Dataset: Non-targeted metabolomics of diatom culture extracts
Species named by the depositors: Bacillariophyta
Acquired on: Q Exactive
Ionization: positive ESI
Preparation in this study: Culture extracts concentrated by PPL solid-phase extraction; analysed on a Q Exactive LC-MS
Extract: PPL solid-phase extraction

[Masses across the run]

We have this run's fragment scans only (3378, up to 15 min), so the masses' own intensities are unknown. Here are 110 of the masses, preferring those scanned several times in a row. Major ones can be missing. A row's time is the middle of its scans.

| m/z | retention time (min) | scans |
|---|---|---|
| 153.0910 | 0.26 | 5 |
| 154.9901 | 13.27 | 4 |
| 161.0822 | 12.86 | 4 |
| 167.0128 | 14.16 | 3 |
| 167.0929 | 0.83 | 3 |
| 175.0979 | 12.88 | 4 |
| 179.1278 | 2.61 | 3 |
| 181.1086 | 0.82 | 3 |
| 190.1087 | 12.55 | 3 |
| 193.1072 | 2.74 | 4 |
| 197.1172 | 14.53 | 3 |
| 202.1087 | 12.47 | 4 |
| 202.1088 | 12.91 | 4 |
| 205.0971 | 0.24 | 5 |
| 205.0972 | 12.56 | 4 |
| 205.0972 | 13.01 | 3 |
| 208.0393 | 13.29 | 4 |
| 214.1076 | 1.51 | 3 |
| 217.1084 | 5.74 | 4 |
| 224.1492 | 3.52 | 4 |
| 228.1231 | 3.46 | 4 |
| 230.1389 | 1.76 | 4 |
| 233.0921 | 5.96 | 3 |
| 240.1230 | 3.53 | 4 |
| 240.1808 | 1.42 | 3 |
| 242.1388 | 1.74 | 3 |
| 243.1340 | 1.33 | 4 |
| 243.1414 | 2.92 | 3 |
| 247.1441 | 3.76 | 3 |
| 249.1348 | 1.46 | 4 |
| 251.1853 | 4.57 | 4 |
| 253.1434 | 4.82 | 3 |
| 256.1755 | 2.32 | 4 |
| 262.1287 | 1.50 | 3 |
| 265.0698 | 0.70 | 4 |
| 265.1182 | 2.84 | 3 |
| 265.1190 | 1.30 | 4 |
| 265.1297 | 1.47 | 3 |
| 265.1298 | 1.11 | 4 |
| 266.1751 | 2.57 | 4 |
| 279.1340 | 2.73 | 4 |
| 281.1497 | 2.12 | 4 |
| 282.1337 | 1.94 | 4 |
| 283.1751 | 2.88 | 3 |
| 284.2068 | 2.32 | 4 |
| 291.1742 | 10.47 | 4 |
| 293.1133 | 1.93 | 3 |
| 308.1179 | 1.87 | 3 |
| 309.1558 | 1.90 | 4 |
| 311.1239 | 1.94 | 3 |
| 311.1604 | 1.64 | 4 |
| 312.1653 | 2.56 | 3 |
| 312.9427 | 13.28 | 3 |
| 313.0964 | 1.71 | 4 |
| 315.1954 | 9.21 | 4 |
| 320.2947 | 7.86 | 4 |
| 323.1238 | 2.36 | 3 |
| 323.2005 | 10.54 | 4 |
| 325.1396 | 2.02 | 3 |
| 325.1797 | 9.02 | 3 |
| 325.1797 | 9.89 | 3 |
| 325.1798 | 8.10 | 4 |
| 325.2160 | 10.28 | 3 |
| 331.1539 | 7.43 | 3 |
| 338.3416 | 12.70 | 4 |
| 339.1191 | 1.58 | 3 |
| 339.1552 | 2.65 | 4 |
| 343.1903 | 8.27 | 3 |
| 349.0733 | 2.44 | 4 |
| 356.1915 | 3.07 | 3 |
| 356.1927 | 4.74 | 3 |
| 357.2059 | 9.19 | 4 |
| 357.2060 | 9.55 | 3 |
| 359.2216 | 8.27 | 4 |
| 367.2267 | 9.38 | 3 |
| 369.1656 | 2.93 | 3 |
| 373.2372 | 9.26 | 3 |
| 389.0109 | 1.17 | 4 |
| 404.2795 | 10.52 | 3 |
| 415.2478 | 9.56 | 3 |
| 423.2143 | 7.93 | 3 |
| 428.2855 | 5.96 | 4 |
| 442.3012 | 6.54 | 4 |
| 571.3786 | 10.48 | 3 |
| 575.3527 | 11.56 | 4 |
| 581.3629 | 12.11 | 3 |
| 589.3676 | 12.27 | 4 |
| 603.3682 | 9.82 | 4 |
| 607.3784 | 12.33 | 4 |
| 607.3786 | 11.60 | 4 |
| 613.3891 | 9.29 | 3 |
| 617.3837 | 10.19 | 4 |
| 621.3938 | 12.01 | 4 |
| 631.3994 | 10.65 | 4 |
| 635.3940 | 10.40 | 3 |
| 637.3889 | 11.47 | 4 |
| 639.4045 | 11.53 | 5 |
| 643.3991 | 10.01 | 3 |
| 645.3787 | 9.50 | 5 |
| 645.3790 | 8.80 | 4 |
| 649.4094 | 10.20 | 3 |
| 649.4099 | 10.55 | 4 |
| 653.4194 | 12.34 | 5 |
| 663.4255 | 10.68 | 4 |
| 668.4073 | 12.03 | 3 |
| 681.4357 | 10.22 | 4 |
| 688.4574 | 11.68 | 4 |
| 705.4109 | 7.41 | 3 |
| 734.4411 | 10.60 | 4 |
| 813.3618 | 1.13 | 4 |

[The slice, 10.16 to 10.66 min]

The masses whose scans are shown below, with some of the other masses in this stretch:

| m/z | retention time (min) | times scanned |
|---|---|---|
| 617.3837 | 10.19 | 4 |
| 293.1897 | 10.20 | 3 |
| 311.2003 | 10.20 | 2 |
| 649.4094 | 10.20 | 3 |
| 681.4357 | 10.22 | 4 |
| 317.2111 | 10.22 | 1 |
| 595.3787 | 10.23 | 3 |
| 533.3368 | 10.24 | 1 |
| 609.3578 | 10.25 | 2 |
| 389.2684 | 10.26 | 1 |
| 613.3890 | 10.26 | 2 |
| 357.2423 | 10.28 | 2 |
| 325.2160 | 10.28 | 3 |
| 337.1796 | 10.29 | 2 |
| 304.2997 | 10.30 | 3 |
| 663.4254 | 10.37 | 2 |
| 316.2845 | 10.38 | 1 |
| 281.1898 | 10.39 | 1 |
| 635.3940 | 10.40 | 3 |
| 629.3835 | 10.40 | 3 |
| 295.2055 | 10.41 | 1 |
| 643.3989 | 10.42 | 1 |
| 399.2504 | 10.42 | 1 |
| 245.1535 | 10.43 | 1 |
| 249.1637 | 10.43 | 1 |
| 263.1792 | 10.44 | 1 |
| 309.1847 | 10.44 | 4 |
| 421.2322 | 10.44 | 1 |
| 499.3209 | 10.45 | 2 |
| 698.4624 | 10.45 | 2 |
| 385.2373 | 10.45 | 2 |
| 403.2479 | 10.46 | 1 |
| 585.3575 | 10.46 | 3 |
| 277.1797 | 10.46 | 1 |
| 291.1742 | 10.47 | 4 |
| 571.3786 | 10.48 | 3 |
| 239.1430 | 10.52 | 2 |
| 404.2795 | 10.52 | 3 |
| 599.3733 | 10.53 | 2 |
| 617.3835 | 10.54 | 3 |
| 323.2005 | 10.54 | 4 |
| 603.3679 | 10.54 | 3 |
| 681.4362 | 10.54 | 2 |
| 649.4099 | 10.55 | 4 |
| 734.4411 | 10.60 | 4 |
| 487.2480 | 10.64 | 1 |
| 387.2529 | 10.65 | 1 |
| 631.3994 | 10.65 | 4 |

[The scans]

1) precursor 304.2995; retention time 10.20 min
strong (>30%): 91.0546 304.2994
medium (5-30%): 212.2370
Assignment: Benzododecinium, CCCCCCCCCCCC[N+](C)(C)Cc1ccccc1 or a close isomer (C21H38N, [M]+).
Peaks: m/z 91.0546 C7H7+ | m/z 212.2370 C14H30N+ (C7H8 lost) | m/z 304.2994 C21H38N+ (precursor)

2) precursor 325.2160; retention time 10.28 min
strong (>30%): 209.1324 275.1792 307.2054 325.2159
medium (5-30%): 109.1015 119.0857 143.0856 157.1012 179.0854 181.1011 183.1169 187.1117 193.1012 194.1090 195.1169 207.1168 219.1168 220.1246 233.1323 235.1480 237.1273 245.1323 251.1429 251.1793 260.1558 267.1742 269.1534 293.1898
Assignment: The ion is C22H29O2+.
Peaks: m/z 109.1015 C8H13+ | m/z 119.0857 C9H11+ | m/z 143.0856 C11H11+ (C11H18O2 lost) | m/z 157.1012 C12H13+ (C10H16O2 lost) | m/z 179.0854 C14H11+ (C8H18O2 lost) | m/z 181.1011 C14H13+ (C8H16O2 lost) | m/z 183.1169 C14H15+ (C8H14O2 lost) | m/z 187.1117 C13H15O+ (C9H14O lost) | m/z 193.1012 C15H13+ (C7H16O2 lost) | m/z 194.1090 C15H14+• | m/z 195.1169 C15H15+ (C7H14O2 lost) | m/z 207.1168 C16H15+ (C6H14O2 lost) | m/z 209.1324 C16H17+ (C6H12O2 lost) | m/z 220.1246 C17H16+• | m/z 235.1480 C18H19+ (C4H10O2 lost) | m/z 237.1273 C17H17O+ (C5H12O lost) | m/z 245.1323 C19H17+ | m/z 251.1429 C18H19O+ (C4H10O lost) | m/z 251.1793 C19H23+ (C3H6O2 lost) | m/z 260.1558 C20H20+• | m/z 267.1742 C19H23O+ (C3H6O lost) | m/z 269.1534 C18H21O2+ (C4H8 lost) | m/z 275.1792 C21H23+ | m/z 293.1898 C21H25O+ (CH4O lost) | m/z 307.2054 C22H27O+ (H2O lost) | m/z 325.2159 C22H29O2+ (precursor)

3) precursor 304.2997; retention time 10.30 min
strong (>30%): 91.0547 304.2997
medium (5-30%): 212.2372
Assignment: Benzododecinium, CCCCCCCCCCCC[N+](C)(C)Cc1ccccc1 or a close isomer (C21H38N, [M]+). Class: Benzene and substituted derivatives.
Peaks: m/z 91.0547 C7H7+ | m/z 212.2372 C14H30N+ (C7H8 lost) | m/z 304.2997 C21H38N+ (precursor)

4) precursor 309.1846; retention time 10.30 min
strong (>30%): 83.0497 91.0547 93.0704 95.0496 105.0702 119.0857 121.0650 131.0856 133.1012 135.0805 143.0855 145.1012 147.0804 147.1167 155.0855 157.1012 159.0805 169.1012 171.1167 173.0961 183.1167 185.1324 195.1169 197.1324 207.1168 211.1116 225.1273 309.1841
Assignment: Best ion formula, uncertain: C21H25O2+.
Peaks: m/z 83.0497 C5H7O+ | m/z 91.0547 C7H7+ | m/z 93.0704 C7H9+ | m/z 95.0496 C6H7O+ | m/z 105.0702 C8H9+ | m/z 119.0857 C9H11+ (C12H14O2 lost) | m/z 121.0650 C8H9O+ (C13H16O lost) | m/z 131.0856 C10H11+ (C11H14O2 lost) | m/z 143.0855 C11H11+ (C10H14O2 lost) | m/z 147.0804 C10H11O+ (C11H14O lost) | m/z 147.1167 C11H15+ (C10H10O2 lost) | m/z 155.0855 C12H11+ (C9H14O2 lost) | m/z 157.1012 C12H13+ (C9H12O2 lost) | m/z 159.0805 C11H11O+ (C10H14O lost) | m/z 169.1012 C13H13+ (C8H12O2 lost) | m/z 171.1167 C13H15+ (C8H10O2 lost) | m/z 173.0961 C12H13O+ (C9H12O lost) | m/z 183.1167 C14H15+ (C7H10O2 lost) | m/z 185.1324 C14H17+ (C7H8O2 lost) | m/z 195.1169 C15H15+ (C6H10O2 lost) | m/z 197.1324 C15H17+ (C6H8O2 lost) | m/z 207.1168 C16H15+ (C5H10O2 lost) | m/z 211.1116 C15H15O+ (C6H10O lost) | m/z 225.1273 C16H17O+ (C5H8O lost) | m/z 309.1841 C21H25O2+ (precursor)

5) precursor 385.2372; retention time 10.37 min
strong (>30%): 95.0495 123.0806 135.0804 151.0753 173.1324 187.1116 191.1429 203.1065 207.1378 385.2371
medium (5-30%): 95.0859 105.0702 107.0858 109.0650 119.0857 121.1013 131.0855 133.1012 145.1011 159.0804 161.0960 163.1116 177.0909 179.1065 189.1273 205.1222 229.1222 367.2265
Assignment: The ion is C24H33O4+.
Peaks: m/z 95.0495 C6H7O+ | m/z 95.0859 C7H11+ | m/z 105.0702 C8H9+ | m/z 107.0858 C8H11+ | m/z 109.0650 C7H9O+ | m/z 119.0857 C9H11+ | m/z 131.0855 C10H11+ | m/z 151.0753 C9H11O2+ | m/z 159.0804 C11H11O+ | m/z 161.0960 C11H13O+ | m/z 163.1116 C11H15O+ | m/z 173.1324 C13H17+ | m/z 177.0909 C11H13O2+ | m/z 179.1065 C11H15O2+ | m/z 187.1116 C13H15O+ (C11H18O3 lost) | m/z 189.1273 C13H17O+ (C11H16O3 lost) | m/z 191.1429 C13H19O+ (C11H14O3 lost) | m/z 203.1065 C13H15O2+ (C11H18O2 lost) | m/z 205.1222 C13H17O2+ (C11H16O2 lost) | m/z 207.1378 C13H19O2+ (C11H14O2 lost) | m/z 229.1222 C15H17O2+ (C9H16O2 lost) | m/z 367.2265 C24H31O3+ (H2O lost) | m/z 385.2371 C24H33O4+ (precursor)

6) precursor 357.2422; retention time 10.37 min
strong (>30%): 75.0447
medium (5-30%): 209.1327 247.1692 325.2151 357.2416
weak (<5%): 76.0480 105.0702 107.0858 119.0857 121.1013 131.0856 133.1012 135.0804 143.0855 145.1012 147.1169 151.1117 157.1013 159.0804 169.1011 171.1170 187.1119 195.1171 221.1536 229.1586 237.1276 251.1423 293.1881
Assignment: The ion is C23H33O3+.
Peaks: m/z 75.0447 C3H7O2+ | m/z 119.0857 C9H11+ | m/z 151.1117 C10H15O+ | m/z 209.1327 C16H17+ (C7H16O3 lost) | m/z 247.1692 C16H23O2+ (C7H10O lost) | m/z 357.2416 C23H33O3+ (precursor)

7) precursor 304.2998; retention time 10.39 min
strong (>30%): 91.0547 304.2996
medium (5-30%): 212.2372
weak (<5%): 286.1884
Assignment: The ion is C21H38N+. Class: Benzene and substituted derivatives.
Peaks: m/z 91.0547 C7H7+ | m/z 212.2372 C14H30N+ (C7H8 lost) | m/z 304.2996 C21H38N+ (precursor)

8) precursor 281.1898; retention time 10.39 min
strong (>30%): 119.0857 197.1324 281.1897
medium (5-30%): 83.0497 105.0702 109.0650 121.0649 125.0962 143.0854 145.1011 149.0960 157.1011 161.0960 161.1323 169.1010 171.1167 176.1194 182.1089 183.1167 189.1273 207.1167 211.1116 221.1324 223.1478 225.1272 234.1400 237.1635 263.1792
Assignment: The ion is C20H25O+.
Peaks: m/z 83.0497 C5H7O+ (C15H18 lost) | m/z 105.0702 C8H9+ (C12H16O lost) | m/z 109.0650 C7H9O+ (C13H16 lost) | m/z 119.0857 C9H11+ (C11H14O lost) | m/z 121.0649 C8H9O+ (C12H16 lost) | m/z 125.0962 C8H13O+ (C12H12 lost) | m/z 143.0854 C11H11+ (C9H14O lost) | m/z 157.1011 C12H13+ (C8H12O lost) | m/z 161.0960 C11H13O+ (C9H12 lost) | m/z 161.1323 C12H17+ (C8H8O lost) | m/z 169.1010 C13H13+ (C7H12O lost) | m/z 171.1167 C13H15+ (C7H10O lost) | m/z 176.1194 C12H16O+• | m/z 183.1167 C14H15+ (C6H10O lost) | m/z 189.1273 C13H17O+ (C7H8 lost) | m/z 197.1324 C15H17+ (C5H8O lost) | m/z 207.1167 C16H15+ (C4H10O lost) | m/z 211.1116 C15H15O+ (C5H10 lost) | m/z 221.1324 C17H17+ (C3H8O lost) | m/z 223.1478 C17H19+ (C3H6O lost) | m/z 225.1272 C16H17O+ (C4H8 lost) | m/z 237.1635 C18H21+ (C2H4O lost) | m/z 263.1792 C20H23+ (H2O lost) | m/z 281.1897 C20H25O+ (precursor)

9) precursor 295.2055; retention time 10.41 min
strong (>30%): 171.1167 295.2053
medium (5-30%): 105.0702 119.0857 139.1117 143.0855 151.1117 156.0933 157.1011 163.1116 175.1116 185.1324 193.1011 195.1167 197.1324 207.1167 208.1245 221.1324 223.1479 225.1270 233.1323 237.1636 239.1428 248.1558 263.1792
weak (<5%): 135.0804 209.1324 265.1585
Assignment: The ion is C21H27O+.
Peaks: m/z 105.0702 C8H9+ (C13H18O lost) | m/z 119.0857 C9H11+ (C12H16O lost) | m/z 139.1117 C9H15O+ (C12H12 lost) | m/z 143.0855 C11H11+ (C10H16O lost) | m/z 151.1117 C10H15O+ (C11H12 lost) | m/z 157.1011 C12H13+ (C9H14O lost) | m/z 163.1116 C11H15O+ (C10H12 lost) | m/z 171.1167 C13H15+ (C8H12O lost) | m/z 175.1116 C12H15O+ (C9H12 lost) | m/z 185.1324 C14H17+ (C7H10O lost) | m/z 193.1011 C15H13+ (C6H14O lost) | m/z 195.1167 C15H15+ (C6H12O lost) | m/z 197.1324 C15H17+ (C6H10O lost) | m/z 207.1167 C16H15+ (C5H12O lost) | m/z 209.1324 C16H17+ (C5H10O lost) | m/z 221.1324 C17H17+ (C4H10O lost) | m/z 223.1479 C17H19+ (C4H8O lost) | m/z 225.1270 C16H17O+ (C5H10 lost) | m/z 233.1323 C18H17+ | m/z 237.1636 C18H21+ (C3H6O lost) | m/z 239.1428 C17H19O+ (C4H8 lost) | m/z 248.1558 C19H20+• | m/z 263.1792 C20H23+ (CH4O lost) | m/z 265.1585 C19H21O+ (C2H6 lost) | m/z 295.2053 C21H27O+ (precursor)

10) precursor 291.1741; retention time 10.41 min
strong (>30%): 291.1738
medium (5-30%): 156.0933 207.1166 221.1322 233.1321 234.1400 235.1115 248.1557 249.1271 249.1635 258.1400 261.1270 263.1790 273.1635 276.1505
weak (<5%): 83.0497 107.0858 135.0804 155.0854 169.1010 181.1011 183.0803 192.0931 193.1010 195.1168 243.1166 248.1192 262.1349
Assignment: The ion is C21H23O+.
Peaks: m/z 83.0497 C5H7O+ | m/z 107.0858 C8H11+ (C13H12O lost) | m/z 155.0854 C12H11+ (C9H12O lost) | m/z 156.0933 C12H12+• | m/z 169.1010 C13H13+ (C8H10O lost) | m/z 181.1011 C14H13+ (C7H10O lost) | m/z 183.0803 C13H11O+ (C8H12 lost) | m/z 192.0931 C15H12+• | m/z 193.1010 C15H13+ (C6H10O lost) | m/z 195.1168 C15H15+ (C6H8O lost) | m/z 207.1166 C16H15+ (C5H8O lost) | m/z 221.1322 C17H17+ (C4H6O lost) | m/z 233.1321 C18H17+ (C3H6O lost) | m/z 234.1400 C18H18+• | m/z 235.1115 C17H15O+ (C4H8 lost) | m/z 243.1166 C19H15+ | m/z 248.1192 C18H16O+• | m/z 248.1557 C19H20+• | m/z 249.1271 C18H17O+ (C3H6 lost) | m/z 249.1635 C19H21+ (C2H2O lost) | m/z 258.1400 C20H18+• | m/z 261.1270 C19H17O+ (C2H6 lost) | m/z 262.1349 C19H18O+• | m/z 263.1790 C20H23+ (CO lost) | m/z 273.1635 C21H21+ (H2O lost) | m/z 276.1505 C20H20O+• | m/z 291.1738 C21H23O+ (precursor)

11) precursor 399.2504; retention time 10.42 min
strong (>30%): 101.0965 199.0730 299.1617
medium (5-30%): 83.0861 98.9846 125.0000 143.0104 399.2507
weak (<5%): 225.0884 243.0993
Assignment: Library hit: Tri(butoxyethyl)phosphate; C18H39O7P; [M+H]+; CCCCOCCOP(=O)(OCCOCCCC)OCCOCCCC.
Peaks: m/z 83.0861 C6H11+ | m/z 98.9846 H4O4P+ | m/z 101.0965 C6H13O+ from *CCOCCCC | m/z 125.0000 C2H6O4P+ | m/z 143.0104 C2H8O5P+ | m/z 199.0730 C6H16O5P+ | m/z 225.0884 C8H18O5P+ (C10H22O2 lost) | m/z 243.0993 C8H20O6P+ (C10H20O lost) | m/z 299.1617 C12H28O6P+ from *OP(=O)(OCCOCCCC)OCCOCCCC | m/z 399.2507 C18H40O7P+ (precursor)

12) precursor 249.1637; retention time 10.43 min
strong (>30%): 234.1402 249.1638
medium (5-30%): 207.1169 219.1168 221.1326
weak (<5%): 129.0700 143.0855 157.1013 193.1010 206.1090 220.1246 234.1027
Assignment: The ion is C19H21+.
Peaks: m/z 157.1013 C12H13+ (C7H8 lost) | m/z 193.1010 C15H13+ (C4H8 lost) | m/z 207.1169 C16H15+ (C3H6 lost) | m/z 219.1168 C17H15+ (C2H6 lost) | m/z 221.1326 C17H17+ (C2H4 lost) | m/z 234.1402 C18H18+• | m/z 249.1638 C19H21+ (precursor)

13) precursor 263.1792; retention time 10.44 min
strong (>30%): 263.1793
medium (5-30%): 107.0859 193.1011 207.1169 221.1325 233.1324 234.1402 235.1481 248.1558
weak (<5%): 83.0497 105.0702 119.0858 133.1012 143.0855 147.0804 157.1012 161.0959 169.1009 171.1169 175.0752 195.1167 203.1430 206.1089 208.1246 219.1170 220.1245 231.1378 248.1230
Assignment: The ion is C20H23+.
Peaks: m/z 105.0702 C8H9+ (C12H14 lost) | m/z 107.0859 C8H11+ (C12H12 lost) | m/z 119.0858 C9H11+ (C11H12 lost) | m/z 143.0855 C11H11+ (C9H12 lost) | m/z 157.1012 C12H13+ (C8H10 lost) | m/z 169.1009 C13H13+ (C7H10 lost) | m/z 171.1169 C13H15+ (C7H8 lost) | m/z 193.1011 C15H13+ (C5H10 lost) | m/z 195.1167 C15H15+ (C5H8 lost) | m/z 206.1089 C16H14+• | m/z 207.1169 C16H15+ (C4H8 lost) | m/z 208.1246 C16H16+• | m/z 219.1170 C17H15+ (C3H8 lost) | m/z 220.1245 C17H16+• | m/z 221.1325 C17H17+ (C3H6 lost) | m/z 233.1324 C18H17+ (C2H6 lost) | m/z 234.1402 C18H18+• | m/z 235.1481 C18H19+ (C2H4 lost) | m/z 248.1558 C19H20+• | m/z 263.1793 C20H23+ (precursor)

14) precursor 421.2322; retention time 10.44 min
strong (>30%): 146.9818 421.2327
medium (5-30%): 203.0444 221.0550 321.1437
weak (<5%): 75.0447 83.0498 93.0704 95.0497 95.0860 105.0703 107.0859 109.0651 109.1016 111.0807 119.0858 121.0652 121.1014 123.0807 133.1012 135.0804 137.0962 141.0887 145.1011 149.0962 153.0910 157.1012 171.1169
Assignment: Comes out with scan 11, and together they fit one molecule, C18H39O7P, as [M+H]+ there and [M+Na]+ here. So this ion is probably C18H39NaO7P+.
Possible structures for C18H39O7P [M+Na]+ (probability): Tri(butoxyethyl)phosphate, CCCCOCCOP(=O)(OCCOCCCC)OCCOCCCC, p=16% | not listed, p=84%
Peaks: m/z 75.0447 C3H7O2+ | m/z 83.0498 C5H7O+ | m/z 95.0497 C6H7O+ | m/z 95.0860 C7H11+ | m/z 107.0859 C8H11+ | m/z 109.0651 C7H9O+ | m/z 109.1016 C8H13+ | m/z 119.0858 C9H11+ | m/z 121.0652 C8H9O+ | m/z 137.0962 C9H13O+ | m/z 141.0887 C6H14NaO2+ | m/z 146.9818 C2H5NaO4P+ | m/z 171.1169 C13H15+ | m/z 203.0444 C6H13NaO4P+ | m/z 221.0550 C6H15NaO5P+ | m/z 321.1437 C12H27NaO6P+ (C6H12O lost) | m/z 421.2327 C18H39NaO7P+ (precursor)

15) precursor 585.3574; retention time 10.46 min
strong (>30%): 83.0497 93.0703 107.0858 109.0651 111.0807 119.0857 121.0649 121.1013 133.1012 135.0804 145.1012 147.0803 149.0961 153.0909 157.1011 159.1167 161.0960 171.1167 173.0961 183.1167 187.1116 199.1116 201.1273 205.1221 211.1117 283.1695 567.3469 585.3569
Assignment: Precursor ion composition C38H49O5+; no structure assigned.
Peaks: m/z 83.0497 C5H7O+ | m/z 93.0703 C7H9+ | m/z 107.0858 C8H11+ | m/z 109.0651 C7H9O+ | m/z 111.0807 C7H11O+ | m/z 119.0857 C9H11+ | m/z 121.0649 C8H9O+ | m/z 147.0803 C10H11O+ | m/z 153.0909 C9H13O2+ | m/z 157.1011 C12H13+ | m/z 159.1167 C12H15+ | m/z 161.0960 C11H13O+ | m/z 171.1167 C13H15+ | m/z 173.0961 C12H13O+ | m/z 183.1167 C14H15+ | m/z 187.1116 C13H15O+ | m/z 199.1116 C14H15O+ | m/z 201.1273 C14H17O+ | m/z 205.1221 C13H17O2+ | m/z 211.1117 C15H15O+ | m/z 283.1695 C19H23O2+ | m/z 567.3469 C38H47O4+ (H2O lost) | m/z 585.3569 C38H49O5+ (precursor)

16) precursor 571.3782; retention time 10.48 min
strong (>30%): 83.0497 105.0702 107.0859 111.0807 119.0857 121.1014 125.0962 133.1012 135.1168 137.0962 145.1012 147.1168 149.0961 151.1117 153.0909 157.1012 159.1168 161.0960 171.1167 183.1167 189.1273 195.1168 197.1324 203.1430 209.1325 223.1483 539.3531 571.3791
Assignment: The ion is C38H51O4+. Class: Prenol lipids.
Peaks: m/z 83.0497 C5H7O+ | m/z 105.0702 C8H9+ | m/z 107.0859 C8H11+ | m/z 111.0807 C7H11O+ | m/z 119.0857 C9H11+ | m/z 125.0962 C8H13O+ | m/z 135.1168 C10H15+ | m/z 137.0962 C9H13O+ | m/z 147.1168 C11H15+ | m/z 151.1117 C10H15O+ | m/z 153.0909 C9H13O2+ | m/z 157.1012 C12H13+ | m/z 159.1168 C12H15+ | m/z 161.0960 C11H13O+ | m/z 171.1167 C13H15+ | m/z 183.1167 C14H15+ | m/z 189.1273 C13H17O+ | m/z 195.1168 C15H15+ | m/z 197.1324 C15H17+ | m/z 203.1430 C14H19O+ | m/z 209.1325 C16H17+ | m/z 223.1483 C17H19+ | m/z 539.3531 C37H47O3+ (CH4O lost) | m/z 571.3791 C38H51O4+ (precursor)

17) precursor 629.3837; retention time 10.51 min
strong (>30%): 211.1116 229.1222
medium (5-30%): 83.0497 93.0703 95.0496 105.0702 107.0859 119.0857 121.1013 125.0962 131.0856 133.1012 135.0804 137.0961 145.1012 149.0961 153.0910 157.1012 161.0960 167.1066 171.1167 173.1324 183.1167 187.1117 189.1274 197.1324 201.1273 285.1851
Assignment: The ion is C40H53O6+.
Peaks: m/z 83.0497 C5H7O+ | m/z 93.0703 C7H9+ | m/z 95.0496 C6H7O+ | m/z 105.0702 C8H9+ | m/z 107.0859 C8H11+ | m/z 119.0857 C9H11+ | m/z 125.0962 C8H13O+ | m/z 131.0856 C10H11+ | m/z 137.0961 C9H13O+ | m/z 153.0910 C9H13O2+ | m/z 157.1012 C12H13+ | m/z 161.0960 C11H13O+ | m/z 167.1066 C10H15O2+ | m/z 171.1167 C13H15+ | m/z 173.1324 C13H17+ | m/z 183.1167 C14H15+ | m/z 187.1117 C13H15O+ | m/z 189.1274 C13H17O+ | m/z 197.1324 C15H17+ | m/z 201.1273 C14H17O+ | m/z 211.1116 C15H15O+ | m/z 229.1222 C15H17O2+ | m/z 285.1851 C19H25O2+

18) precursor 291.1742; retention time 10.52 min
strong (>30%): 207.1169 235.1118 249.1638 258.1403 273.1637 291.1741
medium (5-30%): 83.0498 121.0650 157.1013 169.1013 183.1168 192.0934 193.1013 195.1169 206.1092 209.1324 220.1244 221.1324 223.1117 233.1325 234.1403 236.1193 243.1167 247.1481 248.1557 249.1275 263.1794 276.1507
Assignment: The ion is C21H23O+.
Peaks: m/z 83.0498 C5H7O+ | m/z 121.0650 C8H9O+ (C13H14 lost) | m/z 157.1013 C12H13+ (C9H10O lost) | m/z 169.1013 C13H13+ (C8H10O lost) | m/z 183.1168 C14H15+ (C7H8O lost) | m/z 192.0934 C15H12+• | m/z 193.1013 C15H13+ (C6H10O lost) | m/z 195.1169 C15H15+ (C6H8O lost) | m/z 207.1169 C16H15+ (C5H8O lost) | m/z 209.1324 C16H17+ (C5H6O lost) | m/z 221.1324 C17H17+ (C4H6O lost) | m/z 223.1117 C16H15O+ (C5H8 lost) | m/z 233.1325 C18H17+ (C3H6O lost) | m/z 234.1403 C18H18+• | m/z 235.1118 C17H15O+ (C4H8 lost) | m/z 243.1167 C19H15+ | m/z 247.1481 C19H19+ (C2H4O lost) | m/z 249.1275 C18H17O+ (C3H6 lost) | m/z 249.1638 C19H21+ (C2H2O lost) | m/z 258.1403 C20H18+• | m/z 263.1794 C20H23+ (CO lost) | m/z 273.1637 C21H21+ (H2O lost) | m/z 276.1507 C20H20O+• | m/z 291.1741 C21H23O+ (precursor)

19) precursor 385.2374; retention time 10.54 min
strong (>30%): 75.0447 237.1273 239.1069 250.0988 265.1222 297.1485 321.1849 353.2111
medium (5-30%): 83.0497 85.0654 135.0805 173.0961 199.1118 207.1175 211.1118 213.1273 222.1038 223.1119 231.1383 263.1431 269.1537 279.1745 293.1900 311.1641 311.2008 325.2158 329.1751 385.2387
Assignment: The ion is C24H33O4+.
Peaks: m/z 75.0447 C3H7O2+ | m/z 83.0497 C5H7O+ | m/z 85.0654 C5H9O+ | m/z 173.0961 C12H13O+ | m/z 199.1118 C14H15O+ (C10H18O3 lost) | m/z 207.1175 C16H15+ (C8H18O4 lost) | m/z 211.1118 C15H15O+ (C9H18O3 lost) | m/z 213.1273 C15H17O+ (C9H16O3 lost) | m/z 222.1038 C16H14O+• | m/z 223.1119 C16H15O+ (C8H18O3 lost) | m/z 231.1383 C15H19O2+ (C9H14O2 lost) | m/z 237.1273 C17H17O+ (C7H16O3 lost) | m/z 239.1069 C16H15O2+ (C8H18O2 lost) | m/z 269.1537 C18H21O2+ (C6H12O2 lost) | m/z 279.1745 C20H23O+ (C4H10O3 lost) | m/z 293.1900 C21H25O+ (C3H8O3 lost) | m/z 297.1485 C19H21O3+ (C5H12O lost) | m/z 311.1641 C20H23O3+ (C4H10O lost) | m/z 311.2008 C21H27O2+ (C3H6O2 lost) | m/z 321.1849 C22H25O2+ | m/z 325.2158 C22H29O2+ (C2H4O2 lost) | m/z 329.1751 C20H25O4+ (C4H8 lost) | m/z 353.2111 C23H29O3+ (CH4O lost) | m/z 385.2387 C24H33O4+ (precursor)

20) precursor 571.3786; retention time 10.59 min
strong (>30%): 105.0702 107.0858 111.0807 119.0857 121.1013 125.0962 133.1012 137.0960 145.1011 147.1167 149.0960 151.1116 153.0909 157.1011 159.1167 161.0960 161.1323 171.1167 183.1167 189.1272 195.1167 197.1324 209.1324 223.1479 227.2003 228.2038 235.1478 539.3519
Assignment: The ion is C38H51O4+. Class: Prenol lipids.
Peaks: m/z 105.0702 C8H9+ | m/z 107.0858 C8H11+ | m/z 111.0807 C7H11O+ | m/z 119.0857 C9H11+ | m/z 125.0962 C8H13O+ | m/z 137.0960 C9H13O+ | m/z 147.1167 C11H15+ | m/z 151.1116 C10H15O+ | m/z 153.0909 C9H13O2+ | m/z 157.1011 C12H13+ | m/z 159.1167 C12H15+ | m/z 161.0960 C11H13O+ | m/z 161.1323 C12H17+ | m/z 171.1167 C13H15+ | m/z 183.1167 C14H15+ | m/z 189.1272 C13H17O+ | m/z 195.1167 C15H15+ | m/z 197.1324 C15H17+ | m/z 209.1324 C16H17+ | m/z 223.1479 C17H19+ | m/z 227.2003 C14H27O2+ | m/z 235.1478 C18H19+ | m/z 539.3519 C37H47O3+ (CH4O lost)

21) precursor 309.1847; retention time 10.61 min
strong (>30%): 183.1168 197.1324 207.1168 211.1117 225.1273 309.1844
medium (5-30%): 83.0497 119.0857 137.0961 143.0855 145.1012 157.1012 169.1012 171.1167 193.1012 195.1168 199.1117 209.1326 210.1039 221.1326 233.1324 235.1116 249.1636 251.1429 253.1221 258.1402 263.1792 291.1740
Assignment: The ion is C21H25O2+.
Peaks: m/z 83.0497 C5H7O+ | m/z 119.0857 C9H11+ (C12H14O2 lost) | m/z 137.0961 C9H13O+ (C12H12O lost) | m/z 143.0855 C11H11+ (C10H14O2 lost) | m/z 157.1012 C12H13+ (C9H12O2 lost) | m/z 169.1012 C13H13+ (C8H12O2 lost) | m/z 171.1167 C13H15+ (C8H10O2 lost) | m/z 183.1168 C14H15+ (C7H10O2 lost) | m/z 193.1012 C15H13+ (C6H12O2 lost) | m/z 195.1168 C15H15+ (C6H10O2 lost) | m/z 197.1324 C15H17+ (C6H8O2 lost) | m/z 199.1117 C14H15O+ (C7H10O lost) | m/z 207.1168 C16H15+ (C5H10O2 lost) | m/z 209.1326 C16H17+ (C5H8O2 lost) | m/z 210.1039 C15H14O+• | m/z 211.1117 C15H15O+ (C6H10O lost) | m/z 221.1326 C17H17+ (C4H8O2 lost) | m/z 225.1273 C16H17O+ (C5H8O lost) | m/z 233.1324 C18H17+ (C3H8O2 lost) | m/z 235.1116 C17H15O+ (C4H10O lost) | m/z 249.1636 C19H21+ (C2H4O2 lost) | m/z 251.1429 C18H19O+ (C3H6O lost) | m/z 253.1221 C17H17O2+ (C4H8 lost) | m/z 258.1402 C20H18+• | m/z 263.1792 C20H23+ (CH2O2 lost) | m/z 291.1740 C21H23O+ (H2O lost) | m/z 309.1844 C21H25O2+ (precursor)

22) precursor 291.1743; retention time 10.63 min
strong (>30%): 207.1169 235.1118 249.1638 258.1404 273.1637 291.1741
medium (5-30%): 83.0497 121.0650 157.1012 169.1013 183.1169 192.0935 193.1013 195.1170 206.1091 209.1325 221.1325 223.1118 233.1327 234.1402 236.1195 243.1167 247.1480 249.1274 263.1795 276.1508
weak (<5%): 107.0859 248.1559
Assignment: The ion is C21H23O+.
Peaks: m/z 83.0497 C5H7O+ | m/z 107.0859 C8H11+ (C13H12O lost) | m/z 121.0650 C8H9O+ (C13H14 lost) | m/z 157.1012 C12H13+ (C9H10O lost) | m/z 169.1013 C13H13+ (C8H10O lost) | m/z 183.1169 C14H15+ (C7H8O lost) | m/z 192.0935 C15H12+• | m/z 193.1013 C15H13+ (C6H10O lost) | m/z 195.1170 C15H15+ (C6H8O lost) | m/z 207.1169 C16H15+ (C5H8O lost) | m/z 209.1325 C16H17+ (C5H6O lost) | m/z 221.1325 C17H17+ (C4H6O lost) | m/z 223.1118 C16H15O+ (C5H8 lost) | m/z 233.1327 C18H17+ (C3H6O lost) | m/z 234.1402 C18H18+• | m/z 235.1118 C17H15O+ (C4H8 lost) | m/z 243.1167 C19H15+ | m/z 247.1480 C19H19+ (C2H4O lost) | m/z 249.1274 C18H17O+ (C3H6 lost) | m/z 249.1638 C19H21+ (C2H2O lost) | m/z 258.1404 C20H18+• | m/z 263.1795 C20H23+ (CO lost) | m/z 273.1637 C21H21+ (H2O lost) | m/z 276.1508 C20H20O+• | m/z 291.1741 C21H23O+ (precursor)

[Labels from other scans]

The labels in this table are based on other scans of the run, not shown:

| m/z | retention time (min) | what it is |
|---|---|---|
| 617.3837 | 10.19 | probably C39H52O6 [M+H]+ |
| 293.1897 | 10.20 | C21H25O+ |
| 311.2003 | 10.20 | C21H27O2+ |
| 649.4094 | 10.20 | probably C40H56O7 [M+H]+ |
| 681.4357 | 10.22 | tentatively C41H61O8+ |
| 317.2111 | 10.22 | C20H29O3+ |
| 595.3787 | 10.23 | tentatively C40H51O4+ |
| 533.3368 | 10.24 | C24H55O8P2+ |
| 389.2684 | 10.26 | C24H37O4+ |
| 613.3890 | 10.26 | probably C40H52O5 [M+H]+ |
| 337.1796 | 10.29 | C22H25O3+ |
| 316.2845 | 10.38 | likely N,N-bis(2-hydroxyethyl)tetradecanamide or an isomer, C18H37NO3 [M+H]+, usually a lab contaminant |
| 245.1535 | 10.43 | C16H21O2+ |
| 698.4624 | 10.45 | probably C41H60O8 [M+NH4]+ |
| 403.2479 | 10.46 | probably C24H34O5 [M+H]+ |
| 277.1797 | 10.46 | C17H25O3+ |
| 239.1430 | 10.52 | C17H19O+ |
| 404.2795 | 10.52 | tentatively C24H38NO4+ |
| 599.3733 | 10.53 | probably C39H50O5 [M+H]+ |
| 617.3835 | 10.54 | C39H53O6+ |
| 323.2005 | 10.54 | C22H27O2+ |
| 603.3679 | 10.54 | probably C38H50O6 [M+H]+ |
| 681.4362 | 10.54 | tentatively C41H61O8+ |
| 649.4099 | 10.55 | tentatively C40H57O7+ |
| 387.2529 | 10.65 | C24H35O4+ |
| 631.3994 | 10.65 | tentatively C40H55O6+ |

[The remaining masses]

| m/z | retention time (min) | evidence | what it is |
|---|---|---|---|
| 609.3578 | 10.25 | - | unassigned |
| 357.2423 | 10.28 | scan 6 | C23H33O3+ |
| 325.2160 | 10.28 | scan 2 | C22H29O2+ |
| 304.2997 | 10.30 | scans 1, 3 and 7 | Benzododecinium or an isomer, C21H38N [M]+, usually a lab contaminant |
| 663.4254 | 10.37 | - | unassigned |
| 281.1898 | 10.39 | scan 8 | C20H25O+ |
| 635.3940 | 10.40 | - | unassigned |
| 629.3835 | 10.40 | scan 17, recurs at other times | C40H53O6+ (perhaps background, or a peak's tail) |
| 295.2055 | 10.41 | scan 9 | C21H27O+ |
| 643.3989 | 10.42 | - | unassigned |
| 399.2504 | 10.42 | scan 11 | putatively Tri(butoxyethyl)phosphate, C18H39O7P [M+H]+, usually a lab contaminant |
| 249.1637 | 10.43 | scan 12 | C19H21+ |
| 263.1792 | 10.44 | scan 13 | C20H23+ |
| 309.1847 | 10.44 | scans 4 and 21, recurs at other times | tentatively C21H25O2+ (perhaps background, or a peak's tail) |
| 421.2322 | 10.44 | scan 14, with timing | probably [M+Na]+ of the molecule that gives 399.2504 (putatively Tri(butoxyethyl)phosphate), usually a lab contaminant |
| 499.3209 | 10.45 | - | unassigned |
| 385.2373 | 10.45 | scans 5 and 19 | C24H33O4+ |
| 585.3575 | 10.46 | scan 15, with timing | probably [M+H-H2O]+ of the molecule that gives 603.3679 (C38H50O6) |
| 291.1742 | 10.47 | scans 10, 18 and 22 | C21H23O+ |
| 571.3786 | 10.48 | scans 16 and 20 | C38H51O4+ |
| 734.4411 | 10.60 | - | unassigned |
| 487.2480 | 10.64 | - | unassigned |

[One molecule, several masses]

- At 10.42 min, 2 masses probably come from one molecule, putatively Tri(butoxyethyl)phosphate (C18H39O7P), usually a lab contaminant: 399.2504 [M+H]+ and 421.2322 [M+Na]+.
- At 10.54 min, 2 masses probably come from one molecule, C38H50O6: 603.3679 [M+H]+ and 585.3575 [M+H-H2O]+.